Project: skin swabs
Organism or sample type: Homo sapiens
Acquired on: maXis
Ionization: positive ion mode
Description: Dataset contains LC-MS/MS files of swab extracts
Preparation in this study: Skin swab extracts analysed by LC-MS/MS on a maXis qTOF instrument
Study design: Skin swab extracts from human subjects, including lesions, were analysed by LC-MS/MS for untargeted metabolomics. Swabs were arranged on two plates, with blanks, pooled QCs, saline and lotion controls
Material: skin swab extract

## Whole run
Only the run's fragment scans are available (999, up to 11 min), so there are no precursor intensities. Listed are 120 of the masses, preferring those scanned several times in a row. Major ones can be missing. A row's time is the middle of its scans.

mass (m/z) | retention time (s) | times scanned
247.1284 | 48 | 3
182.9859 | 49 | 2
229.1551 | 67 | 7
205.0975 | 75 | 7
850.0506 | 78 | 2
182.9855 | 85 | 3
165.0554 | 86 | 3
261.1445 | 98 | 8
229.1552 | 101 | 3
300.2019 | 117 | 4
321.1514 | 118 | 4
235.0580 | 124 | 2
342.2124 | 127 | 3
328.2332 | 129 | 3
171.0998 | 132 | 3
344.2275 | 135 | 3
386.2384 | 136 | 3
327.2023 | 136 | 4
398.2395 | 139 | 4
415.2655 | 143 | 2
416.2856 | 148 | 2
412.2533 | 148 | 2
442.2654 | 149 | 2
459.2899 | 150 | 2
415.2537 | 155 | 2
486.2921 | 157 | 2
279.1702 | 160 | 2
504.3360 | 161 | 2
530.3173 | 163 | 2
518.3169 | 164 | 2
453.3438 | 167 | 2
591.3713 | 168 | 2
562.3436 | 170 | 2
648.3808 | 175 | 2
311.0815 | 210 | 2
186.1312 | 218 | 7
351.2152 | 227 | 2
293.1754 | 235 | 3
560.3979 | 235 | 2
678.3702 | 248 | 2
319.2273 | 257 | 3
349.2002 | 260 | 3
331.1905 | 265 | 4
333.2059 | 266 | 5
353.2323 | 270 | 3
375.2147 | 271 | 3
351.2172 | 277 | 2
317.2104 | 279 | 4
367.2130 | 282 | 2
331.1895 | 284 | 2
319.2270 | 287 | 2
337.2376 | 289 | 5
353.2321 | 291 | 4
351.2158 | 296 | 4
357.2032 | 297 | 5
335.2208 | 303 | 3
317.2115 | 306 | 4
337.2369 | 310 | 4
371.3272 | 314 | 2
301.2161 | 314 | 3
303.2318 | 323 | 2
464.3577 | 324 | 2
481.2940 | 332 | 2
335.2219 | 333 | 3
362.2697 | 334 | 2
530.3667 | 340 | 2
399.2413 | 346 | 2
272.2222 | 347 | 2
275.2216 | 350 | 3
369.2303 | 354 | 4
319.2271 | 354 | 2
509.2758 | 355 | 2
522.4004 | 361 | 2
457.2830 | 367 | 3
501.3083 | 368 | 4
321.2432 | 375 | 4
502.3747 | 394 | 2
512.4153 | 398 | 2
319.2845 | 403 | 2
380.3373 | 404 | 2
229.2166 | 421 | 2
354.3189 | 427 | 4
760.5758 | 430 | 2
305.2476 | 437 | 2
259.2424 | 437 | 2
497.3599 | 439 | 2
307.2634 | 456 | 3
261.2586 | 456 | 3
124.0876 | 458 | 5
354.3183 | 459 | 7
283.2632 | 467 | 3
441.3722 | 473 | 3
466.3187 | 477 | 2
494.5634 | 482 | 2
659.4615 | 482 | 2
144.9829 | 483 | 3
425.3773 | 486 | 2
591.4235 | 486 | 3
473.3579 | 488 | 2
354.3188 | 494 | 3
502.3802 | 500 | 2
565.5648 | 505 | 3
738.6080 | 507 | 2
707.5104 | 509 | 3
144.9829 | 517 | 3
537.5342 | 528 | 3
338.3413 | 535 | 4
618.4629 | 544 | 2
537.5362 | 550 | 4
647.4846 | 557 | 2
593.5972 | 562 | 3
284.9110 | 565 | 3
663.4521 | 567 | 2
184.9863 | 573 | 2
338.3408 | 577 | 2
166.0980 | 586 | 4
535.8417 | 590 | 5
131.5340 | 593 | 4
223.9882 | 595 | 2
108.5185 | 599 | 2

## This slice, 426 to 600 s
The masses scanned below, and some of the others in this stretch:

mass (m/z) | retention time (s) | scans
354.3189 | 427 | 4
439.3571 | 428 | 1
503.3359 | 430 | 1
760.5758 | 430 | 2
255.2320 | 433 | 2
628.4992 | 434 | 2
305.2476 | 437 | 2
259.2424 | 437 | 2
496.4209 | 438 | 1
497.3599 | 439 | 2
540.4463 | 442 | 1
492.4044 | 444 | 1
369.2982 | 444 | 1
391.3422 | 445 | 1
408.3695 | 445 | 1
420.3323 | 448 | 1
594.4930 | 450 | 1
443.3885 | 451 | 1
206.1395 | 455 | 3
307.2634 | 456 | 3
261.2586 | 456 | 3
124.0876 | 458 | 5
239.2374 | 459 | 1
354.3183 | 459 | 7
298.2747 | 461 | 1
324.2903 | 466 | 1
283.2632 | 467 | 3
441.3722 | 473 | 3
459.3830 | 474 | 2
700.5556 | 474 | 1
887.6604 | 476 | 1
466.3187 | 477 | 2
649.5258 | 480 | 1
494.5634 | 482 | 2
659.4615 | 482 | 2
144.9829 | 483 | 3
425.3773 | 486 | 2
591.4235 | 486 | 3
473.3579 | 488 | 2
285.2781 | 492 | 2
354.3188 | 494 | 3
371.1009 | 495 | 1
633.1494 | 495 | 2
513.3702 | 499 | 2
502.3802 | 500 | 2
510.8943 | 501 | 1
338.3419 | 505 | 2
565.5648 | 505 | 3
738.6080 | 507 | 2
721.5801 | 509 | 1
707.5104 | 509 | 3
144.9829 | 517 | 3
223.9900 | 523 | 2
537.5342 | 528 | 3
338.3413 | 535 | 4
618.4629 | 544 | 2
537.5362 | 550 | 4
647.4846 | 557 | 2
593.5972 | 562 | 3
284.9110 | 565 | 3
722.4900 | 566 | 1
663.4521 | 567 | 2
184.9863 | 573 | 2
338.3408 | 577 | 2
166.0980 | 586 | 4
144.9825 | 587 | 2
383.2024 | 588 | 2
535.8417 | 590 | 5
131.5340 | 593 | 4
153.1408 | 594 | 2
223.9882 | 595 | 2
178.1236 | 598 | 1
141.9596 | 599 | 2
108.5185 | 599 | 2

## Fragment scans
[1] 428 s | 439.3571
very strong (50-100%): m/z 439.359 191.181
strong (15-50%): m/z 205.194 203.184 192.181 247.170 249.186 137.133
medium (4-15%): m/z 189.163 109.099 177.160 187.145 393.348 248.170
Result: Ion formula C30H47O2+; adduct and structure open. Estimated probability 0.98. Likely class: Prenol lipids.
Peak formulas, by exact mass: 109.099: C8H13+; 137.133: C10H17+; 189.163: C14H21+; 191.181: C14H23+; 205.194: C15H25+; 247.170: C16H23O2+; 249.186: C16H25O2+; 393.348: C29H45+ (loss of CH2O2); 439.359: C30H47O2+ (precursor)

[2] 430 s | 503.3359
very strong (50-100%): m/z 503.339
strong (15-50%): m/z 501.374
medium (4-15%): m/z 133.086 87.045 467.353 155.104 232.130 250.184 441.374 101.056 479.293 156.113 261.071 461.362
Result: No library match. No confident formula. Small ions: 87.045 C4H7O2+.

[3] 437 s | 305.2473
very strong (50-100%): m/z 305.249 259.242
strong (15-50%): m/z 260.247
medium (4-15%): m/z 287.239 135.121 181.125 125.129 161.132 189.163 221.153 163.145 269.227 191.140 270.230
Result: Ion C20H33O2+, likely [M+H]+ of C20H32O2; structure open. Estimated probability 0.92.
Possible structures for C20H32O2 [M+H]+ (probability): 8-Abietenic acid, CC(C)C1CCC2=C(CCC3C(C)(C(=O)O)CCCC23C)C1, p=0.23; Dihydroisopimaric acid, CCC1(C)CCC2C(=CCC3C(C)(C(=O)O)CCCC23C)C1, p=0.07; not listed, p=0.70
Peak formulas, by exact mass: 161.132: C12H17+; 189.163: C14H21+; 221.153: C14H21O2+ (loss of C6H12); 259.242: C19H31+ (loss of CH2O2); 269.227: C20H29+ (loss of 2 H2O); 287.239: C20H31O+ (loss of H2O); 305.249: C20H33O2+ (precursor)

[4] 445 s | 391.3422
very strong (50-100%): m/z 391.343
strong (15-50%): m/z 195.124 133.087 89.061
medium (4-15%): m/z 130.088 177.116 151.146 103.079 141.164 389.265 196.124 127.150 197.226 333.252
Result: [M+H]+ of C22H46O5; a weak lead is 2-[2-[2-(2-tetradecoxyethoxy)ethoxy]ethoxy]ethanol, CCCCCCCCCCCCCCOCCOCCOCCOCCO or something close to it. Estimated probability 0.55. Likely class: Organooxygen compounds.
Peak formulas, by exact mass: 127.150: C9H19+; 141.164: C10H21+; 195.124: C8H19O5+; 197.226: C14H29+; 391.343: C22H47O5+ (precursor)

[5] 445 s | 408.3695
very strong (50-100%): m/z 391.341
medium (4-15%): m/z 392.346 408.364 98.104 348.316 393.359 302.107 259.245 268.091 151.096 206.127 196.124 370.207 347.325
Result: Elutes with scan 4, and the two masses fit one molecule, C22H46O5, as [M+H]+ there and [M+NH4]+ here. [M+NH4]+ of C22H46O5; a weak lead is 2-[2-[2-(2-tetradecoxyethoxy)ethoxy]ethoxy]ethanol, CCCCCCCCCCCCCCOCCOCCOCCOCCO or something close to it. Estimated probability 0.55. Likely class: Organooxygen compounds. This scan alone may not settle the call.
Peak formulas, by exact mass: 151.096: C6H15O4+; 391.341: C22H47O5+ (loss of NH3); 408.364: C22H50NO5+ (precursor)

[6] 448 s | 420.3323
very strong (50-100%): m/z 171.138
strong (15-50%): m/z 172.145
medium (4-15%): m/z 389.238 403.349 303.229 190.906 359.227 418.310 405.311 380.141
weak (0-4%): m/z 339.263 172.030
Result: Tentatively Triethylene glycol bis(2-ethylhexanoate), CCCCC(CC)C(=O)OCCOCCOCCOC(=O)C(CC)CCCC (C22H42O6, [M+NH4]+). This scan alone may not settle the call. Estimated probability 0.51.
Possible structures for C22H42O6 [M+NH4]+ (probability): Triethylene glycol bis(2-ethylhexanoate), CCCCC(CC)C(=O)OCCOCCOCCOC(=O)C(CC)CCCC, p=0.51; not listed, p=0.49
Peak formulas, by exact mass: 171.138: C10H19O2+; 303.229: C20H31O2+

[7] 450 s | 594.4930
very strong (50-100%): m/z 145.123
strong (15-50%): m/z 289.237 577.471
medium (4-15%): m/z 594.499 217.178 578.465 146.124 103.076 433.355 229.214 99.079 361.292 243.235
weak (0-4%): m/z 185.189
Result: Ion C32H68NO8+, likely [M+NH4]+ of C32H64O8; structure open. Estimated probability 0.87. Likely class: Organooxygen compounds.
Possible structures for C32H64O8 [M+NH4]+ (probability): 1,6,11,16,21,26,31,36-octaoxacyclotetracontane, C1CCOCCCCOCCCCOCCCCOCCCCOCCCCOCCCCOCCCCOC1, p=0.38; not listed, p=0.62
Peak formulas, by exact mass: 99.079: C6H11O+; 103.076: C5H11O2+; 145.123: C8H17O2+; 217.178: C12H25O3+; 229.214: C14H29O2+; 289.237: C16H33O4+; 361.292: C20H41O5+; 433.355: C24H49O6+; 577.471: C32H65O8+ (loss of NH3); 578.465: C31H64NO8+ (loss of CH4); 594.499: C32H68NO8+ (precursor)

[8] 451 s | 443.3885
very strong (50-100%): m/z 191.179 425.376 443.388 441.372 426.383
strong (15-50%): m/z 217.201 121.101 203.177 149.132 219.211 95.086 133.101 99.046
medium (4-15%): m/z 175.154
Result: Ion formula C30H51O2+; adduct and structure open. Estimated probability 0.99. Likely class: Prenol lipids.
Possible structures for C30H50O2 [M+H]+ (probability): Faradiol, CC1=CCC2(C)C(O)CC3(C)C(CCC4C5(C)CCC(O)C(C)(C)C5CCC43C)C2C1C, p=0.05; Daturadiol, CC1(C)CCC2(C)CCC3(C)C(=CCC4C5(C)CCC(O)C(C)(C)C5C(O)CC43C)C2C1, p=0.05; Sophoradiol, CC1(C)CC(O)C2(C)CCC3(C)C(=CCC4C5(C)CCC(O)C(C)(C)C5CCC43C)C2C1, p=0.03; not listed, p=0.87
Peak formulas, by exact mass: 95.086: C7H11+; 121.101: C9H13+; 133.101: C10H13+; 149.132: C11H17+; 191.179: C14H23+; 219.211: C16H27+; 425.376: C30H49O+ (loss of H2O); 443.388: C30H51O2+ (precursor)

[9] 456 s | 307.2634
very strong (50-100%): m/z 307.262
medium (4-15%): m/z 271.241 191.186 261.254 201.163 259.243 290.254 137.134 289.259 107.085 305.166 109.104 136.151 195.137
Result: Ion formula C20H35O2+; adduct and structure open.

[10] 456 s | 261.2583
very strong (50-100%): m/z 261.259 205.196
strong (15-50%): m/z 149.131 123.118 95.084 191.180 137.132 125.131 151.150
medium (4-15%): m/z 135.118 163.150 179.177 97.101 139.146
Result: Ion formula C19H33+; adduct and structure open. Estimated probability 1.00.
Peak formulas, by exact mass: 95.084: C7H11+; 97.101: C7H13+; 123.118: C9H15+; 125.131: C9H17+; 135.118: C10H15+; 137.132: C10H17+; 149.131: C11H17+; 191.180: C14H23+ (loss of C5H10); 205.196: C15H25+ (loss of C4H8); 261.259: C19H33+ (precursor)

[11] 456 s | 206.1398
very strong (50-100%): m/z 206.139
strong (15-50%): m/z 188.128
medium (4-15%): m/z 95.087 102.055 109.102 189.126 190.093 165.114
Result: Tentative composition C9H20NO4+. Estimated probability 0.75.
Peak formulas, by exact mass: 95.087: C7H11+; 102.055: C4H8NO2+; 109.102: C8H13+; 188.128: C9H18NO3+ (loss of H2O); 206.139: C9H20NO4+ (precursor)

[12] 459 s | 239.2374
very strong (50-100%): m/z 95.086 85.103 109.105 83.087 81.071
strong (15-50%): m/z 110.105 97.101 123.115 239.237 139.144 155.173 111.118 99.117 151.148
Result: Ion formula C16H31O+; adduct and structure open. Estimated probability 1.00. Likely class: Fatty Acyls.
Peak formulas, by exact mass: 81.071: C6H9+; 83.087: C6H11+; 85.103: C6H13+; 95.086: C7H11+; 97.101: C7H13+; 99.117: C7H15+; 111.118: C8H15+; 123.115: C9H15+; 151.148: C11H19+ (loss of C5H12O); 239.237: C16H31O+ (precursor)

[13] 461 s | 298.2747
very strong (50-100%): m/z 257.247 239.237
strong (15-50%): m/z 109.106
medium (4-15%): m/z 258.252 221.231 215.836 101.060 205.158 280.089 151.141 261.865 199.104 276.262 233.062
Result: Tentative composition C18H36NO2+. This scan alone may not settle the call. Estimated probability 0.88.
Peak formulas, by exact mass: 101.060: C5H9O2+; 239.237: C16H31O+ (loss of C2H5NO); 257.247: C16H33O2+ (loss of C2H3N)

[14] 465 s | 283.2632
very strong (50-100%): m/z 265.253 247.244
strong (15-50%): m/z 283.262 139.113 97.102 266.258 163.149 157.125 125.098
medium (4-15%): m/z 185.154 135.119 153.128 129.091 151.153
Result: Likely the lipid FA 18:1 (C18H34O2, [M+H]+). Estimated probability 0.80.
Peak formulas, by exact mass: 97.102: C7H13+; 125.098: C8H13O+; 129.091: C7H13O2+; 139.113: C9H15O+; 153.128: C10H17O+; 185.154: C11H21O2+ (loss of C7H14); 247.244: C18H31+ (loss of 2 H2O); 265.253: C18H33O+ (loss of H2O); 283.262: C18H35O2+ (precursor)

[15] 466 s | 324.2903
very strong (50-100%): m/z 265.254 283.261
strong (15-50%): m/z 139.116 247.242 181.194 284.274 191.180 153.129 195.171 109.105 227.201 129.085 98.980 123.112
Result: Tentative composition C20H38NO2+. Estimated probability 0.84.
Peak formulas, by exact mass: 153.129: C10H17O+; 181.194: C13H25+; 191.180: C14H23+; 227.201: C14H27O2+ (loss of C6H11N); 247.242: C18H31+ (loss of C2H7NO2); 265.254: C18H33O+ (loss of C2H5NO); 283.261: C18H35O2+ (loss of C2H3N)

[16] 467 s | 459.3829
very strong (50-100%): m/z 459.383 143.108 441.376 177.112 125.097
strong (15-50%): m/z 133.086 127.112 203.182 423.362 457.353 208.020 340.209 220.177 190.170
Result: Tentative composition C30H51O3+. Estimated probability 0.82.
Possible structures (probability): ocotillone, CC(C)(O)C1CCC(C)(C2CCC3(C)C2CCC2C4(C)CCC(=O)C(C)(C)C4CCC23C)O1 as [M+H]+, p=0.14; CC(C)(O)C1CCC(C)(C2CCC3(C)C2C(O)CC2C4(C)CCC(O)C(C)(C)C4CCC23C)O1 as [M+H-H2O]+, p=0.06; CC(CCC(=O)C(C)(C)O)C1CCC2(C)C3=C(CCC12C)C1(C)CCC(O)C(C)(C)C1CC3 as [M+H]+, p=0.03; not listed, p=0.77
Peak formulas, by exact mass: 125.097: C8H13O+; 127.112: C8H15O+; 143.108: C8H15O2+; 423.362: C30H47O+ (loss of 2 H2O); 441.376: C30H49O2+ (loss of H2O); 459.383: C30H51O3+ (precursor)

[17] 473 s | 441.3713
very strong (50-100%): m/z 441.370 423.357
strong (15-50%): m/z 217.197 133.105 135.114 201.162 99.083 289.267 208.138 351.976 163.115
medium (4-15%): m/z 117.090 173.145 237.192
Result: Tentative composition C30H49O2+. Much of the strong signal is not assigned to this ion.

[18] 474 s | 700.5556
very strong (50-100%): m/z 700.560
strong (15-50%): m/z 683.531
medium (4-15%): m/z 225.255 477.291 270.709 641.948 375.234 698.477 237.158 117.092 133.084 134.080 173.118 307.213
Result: Tentative composition C36H78NO11+. This scan alone may not settle the call.

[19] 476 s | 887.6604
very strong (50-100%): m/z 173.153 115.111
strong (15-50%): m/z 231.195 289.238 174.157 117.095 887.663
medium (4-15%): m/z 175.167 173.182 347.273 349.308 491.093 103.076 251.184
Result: Tentative composition C46H95O15+. Estimated probability 0.71. Likely class: Organooxygen compounds. This scan alone may not settle the call.
Possible structures for C46H94O15 [M+H]+ (probability): CCCCOCC(C)OCC(C)OCC(C)OCC(C)OCC(C)OCC(C)OCC(C)OCC(C)OCC(C)OCC(C)OCC(C)OCC(C)OCC(C)OCC(C)O, p=0.20; CCCCOC(C)COC(C)COC(C)COC(C)COC(C)COC(C)COC(C)COC(C)COC(C)COC(C)COC(C)COC(C)COC(C)COC(C)CO, p=0.17; not listed, p=0.63
Peak formulas, by exact mass: 103.076: C5H11O2+; 115.111: C7H15O+; 173.153: C10H21O2+; 231.195: C13H27O3+; 251.184: C12H27O5+; 289.238: C16H33O4+; 347.273: C26H35+; 349.308: C23H41O2+; 887.663: C46H95O15+ (precursor)

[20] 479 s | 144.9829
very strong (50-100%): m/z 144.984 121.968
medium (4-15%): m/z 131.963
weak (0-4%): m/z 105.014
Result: Tentative composition C5H2N2NaS+.

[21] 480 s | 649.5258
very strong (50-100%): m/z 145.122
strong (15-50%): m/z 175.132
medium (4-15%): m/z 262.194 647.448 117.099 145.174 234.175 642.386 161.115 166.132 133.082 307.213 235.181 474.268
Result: Tentative composition C36H73O9+. Estimated probability 0.60.
Peak formulas, by exact mass: 145.122: C8H17O2+; 175.132: C9H19O3+; 307.213: C15H31O6+

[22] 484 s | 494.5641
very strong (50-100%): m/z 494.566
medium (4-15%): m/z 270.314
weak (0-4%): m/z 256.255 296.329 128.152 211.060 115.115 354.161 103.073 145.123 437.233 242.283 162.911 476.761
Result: Tentative composition C34H72N+.

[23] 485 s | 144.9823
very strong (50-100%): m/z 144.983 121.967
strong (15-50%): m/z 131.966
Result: Ion formula C5H2N2NaS+; adduct and structure open. This scan alone may not settle the call.

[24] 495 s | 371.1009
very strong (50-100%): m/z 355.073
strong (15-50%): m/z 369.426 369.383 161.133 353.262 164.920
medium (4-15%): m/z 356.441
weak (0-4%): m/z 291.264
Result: Tentative composition C16H19O10+. May be an in-source fragment. Much of the strong signal is not assigned to this ion.

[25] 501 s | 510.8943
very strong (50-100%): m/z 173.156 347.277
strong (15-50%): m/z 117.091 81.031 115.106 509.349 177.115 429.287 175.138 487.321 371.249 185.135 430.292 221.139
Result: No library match. No confident formula.

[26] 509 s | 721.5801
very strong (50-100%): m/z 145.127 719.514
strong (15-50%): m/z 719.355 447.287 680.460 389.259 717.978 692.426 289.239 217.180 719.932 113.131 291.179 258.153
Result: Tentative composition C40H81O10+. Much of the strong signal is not assigned to this ion.

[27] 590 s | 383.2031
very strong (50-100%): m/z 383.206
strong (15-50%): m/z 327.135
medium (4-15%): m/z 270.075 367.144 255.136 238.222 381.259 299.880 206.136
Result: Tentative composition C18H32NaO7+.

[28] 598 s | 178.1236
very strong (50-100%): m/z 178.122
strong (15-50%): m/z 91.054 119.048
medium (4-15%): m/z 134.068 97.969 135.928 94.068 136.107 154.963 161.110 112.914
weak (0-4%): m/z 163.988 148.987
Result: Tentative composition C11H16NO+.

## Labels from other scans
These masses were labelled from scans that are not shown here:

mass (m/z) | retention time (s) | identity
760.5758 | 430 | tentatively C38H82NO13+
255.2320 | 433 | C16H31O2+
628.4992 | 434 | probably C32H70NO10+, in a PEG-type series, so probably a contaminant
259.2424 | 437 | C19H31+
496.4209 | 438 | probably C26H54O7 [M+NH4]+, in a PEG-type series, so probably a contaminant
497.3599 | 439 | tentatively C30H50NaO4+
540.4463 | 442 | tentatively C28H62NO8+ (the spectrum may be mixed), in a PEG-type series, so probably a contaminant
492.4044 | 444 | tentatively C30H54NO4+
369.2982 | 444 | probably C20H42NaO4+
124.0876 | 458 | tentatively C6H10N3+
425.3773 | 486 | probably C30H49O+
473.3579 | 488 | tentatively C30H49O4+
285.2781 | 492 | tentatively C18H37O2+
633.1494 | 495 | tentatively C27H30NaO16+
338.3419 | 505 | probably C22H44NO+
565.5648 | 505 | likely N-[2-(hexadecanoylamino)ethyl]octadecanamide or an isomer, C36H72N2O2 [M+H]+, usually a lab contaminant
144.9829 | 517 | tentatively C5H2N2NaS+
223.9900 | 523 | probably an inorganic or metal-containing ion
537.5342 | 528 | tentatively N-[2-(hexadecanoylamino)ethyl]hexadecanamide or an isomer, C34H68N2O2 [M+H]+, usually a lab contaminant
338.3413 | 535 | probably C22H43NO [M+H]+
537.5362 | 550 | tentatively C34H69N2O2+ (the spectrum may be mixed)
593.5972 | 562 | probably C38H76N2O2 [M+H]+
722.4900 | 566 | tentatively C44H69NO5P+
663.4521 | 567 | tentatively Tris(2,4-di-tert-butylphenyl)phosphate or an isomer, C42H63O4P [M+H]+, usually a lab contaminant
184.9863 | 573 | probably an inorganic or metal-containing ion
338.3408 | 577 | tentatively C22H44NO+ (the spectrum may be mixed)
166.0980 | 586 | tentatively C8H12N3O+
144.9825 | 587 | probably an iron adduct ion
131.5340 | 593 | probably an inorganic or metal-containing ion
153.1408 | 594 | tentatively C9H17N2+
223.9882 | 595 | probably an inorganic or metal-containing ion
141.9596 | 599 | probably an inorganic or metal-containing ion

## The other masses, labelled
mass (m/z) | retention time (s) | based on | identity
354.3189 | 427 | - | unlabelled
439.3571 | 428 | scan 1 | C30H47O2+
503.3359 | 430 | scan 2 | unlabelled
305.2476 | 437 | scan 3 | probably C20H32O2 [M+H]+
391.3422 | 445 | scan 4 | tentatively 2-[2-[2-(2-tetradecoxyethoxy)ethoxy]ethoxy]ethanol or an isomer, C22H46O5 [M+H]+, usually a lab contaminant
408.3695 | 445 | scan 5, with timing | probably [M+NH4]+ of the molecule that gives 391.3422 (C22H46O5), usually a lab contaminant
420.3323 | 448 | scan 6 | tentatively Triethylene glycol bis(2-ethylhexanoate), C22H42O6 [M+NH4]+, usually a lab contaminant
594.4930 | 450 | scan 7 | probably C32H64O8 [M+NH4]+
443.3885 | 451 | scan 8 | C30H51O2+
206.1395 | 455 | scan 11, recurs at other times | tentatively C9H20NO4+ (perhaps background, or a peak's tail)
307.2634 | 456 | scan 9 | probably C20H35O2+
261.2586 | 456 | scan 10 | C19H33+
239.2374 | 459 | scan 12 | C16H31O+
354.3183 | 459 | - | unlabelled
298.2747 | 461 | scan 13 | tentatively C18H36NO2+
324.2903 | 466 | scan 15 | tentatively C20H38NO2+
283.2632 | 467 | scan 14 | likely FA 18:1, C18H34O2 [M+H]+
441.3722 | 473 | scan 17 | tentatively C30H49O2+ (the spectrum may be mixed)
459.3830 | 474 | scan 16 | tentatively C30H51O3+
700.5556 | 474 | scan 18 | tentatively C36H78NO11+
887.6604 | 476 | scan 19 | tentatively C46H95O15+
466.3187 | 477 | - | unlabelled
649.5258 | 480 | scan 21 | tentatively C36H73O9+
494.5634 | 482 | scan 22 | tentatively C34H72N+
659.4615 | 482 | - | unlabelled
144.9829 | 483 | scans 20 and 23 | tentatively C5H2N2NaS+
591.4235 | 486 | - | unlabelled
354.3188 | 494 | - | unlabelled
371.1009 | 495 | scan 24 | tentatively C16H19O10+ (the spectrum may be mixed)
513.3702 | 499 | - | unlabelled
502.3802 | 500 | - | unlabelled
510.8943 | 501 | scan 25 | unlabelled
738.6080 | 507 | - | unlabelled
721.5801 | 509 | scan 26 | tentatively C40H81O10+ (the spectrum may be mixed)
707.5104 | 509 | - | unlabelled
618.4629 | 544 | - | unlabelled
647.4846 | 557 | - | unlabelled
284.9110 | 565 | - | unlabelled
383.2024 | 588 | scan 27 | tentatively C18H32NaO7+
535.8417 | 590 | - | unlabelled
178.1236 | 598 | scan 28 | tentatively C11H16NO+
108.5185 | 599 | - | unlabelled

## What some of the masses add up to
- At 445 s, 2 masses probably come from one molecule, tentatively 2-[2-[2-(2-tetradecoxyethoxy)ethoxy]ethoxy]ethanol or an isomer (C22H46O5), usually a lab contaminant: 391.3422 [M+H]+ and 408.3695 [M+NH4]+.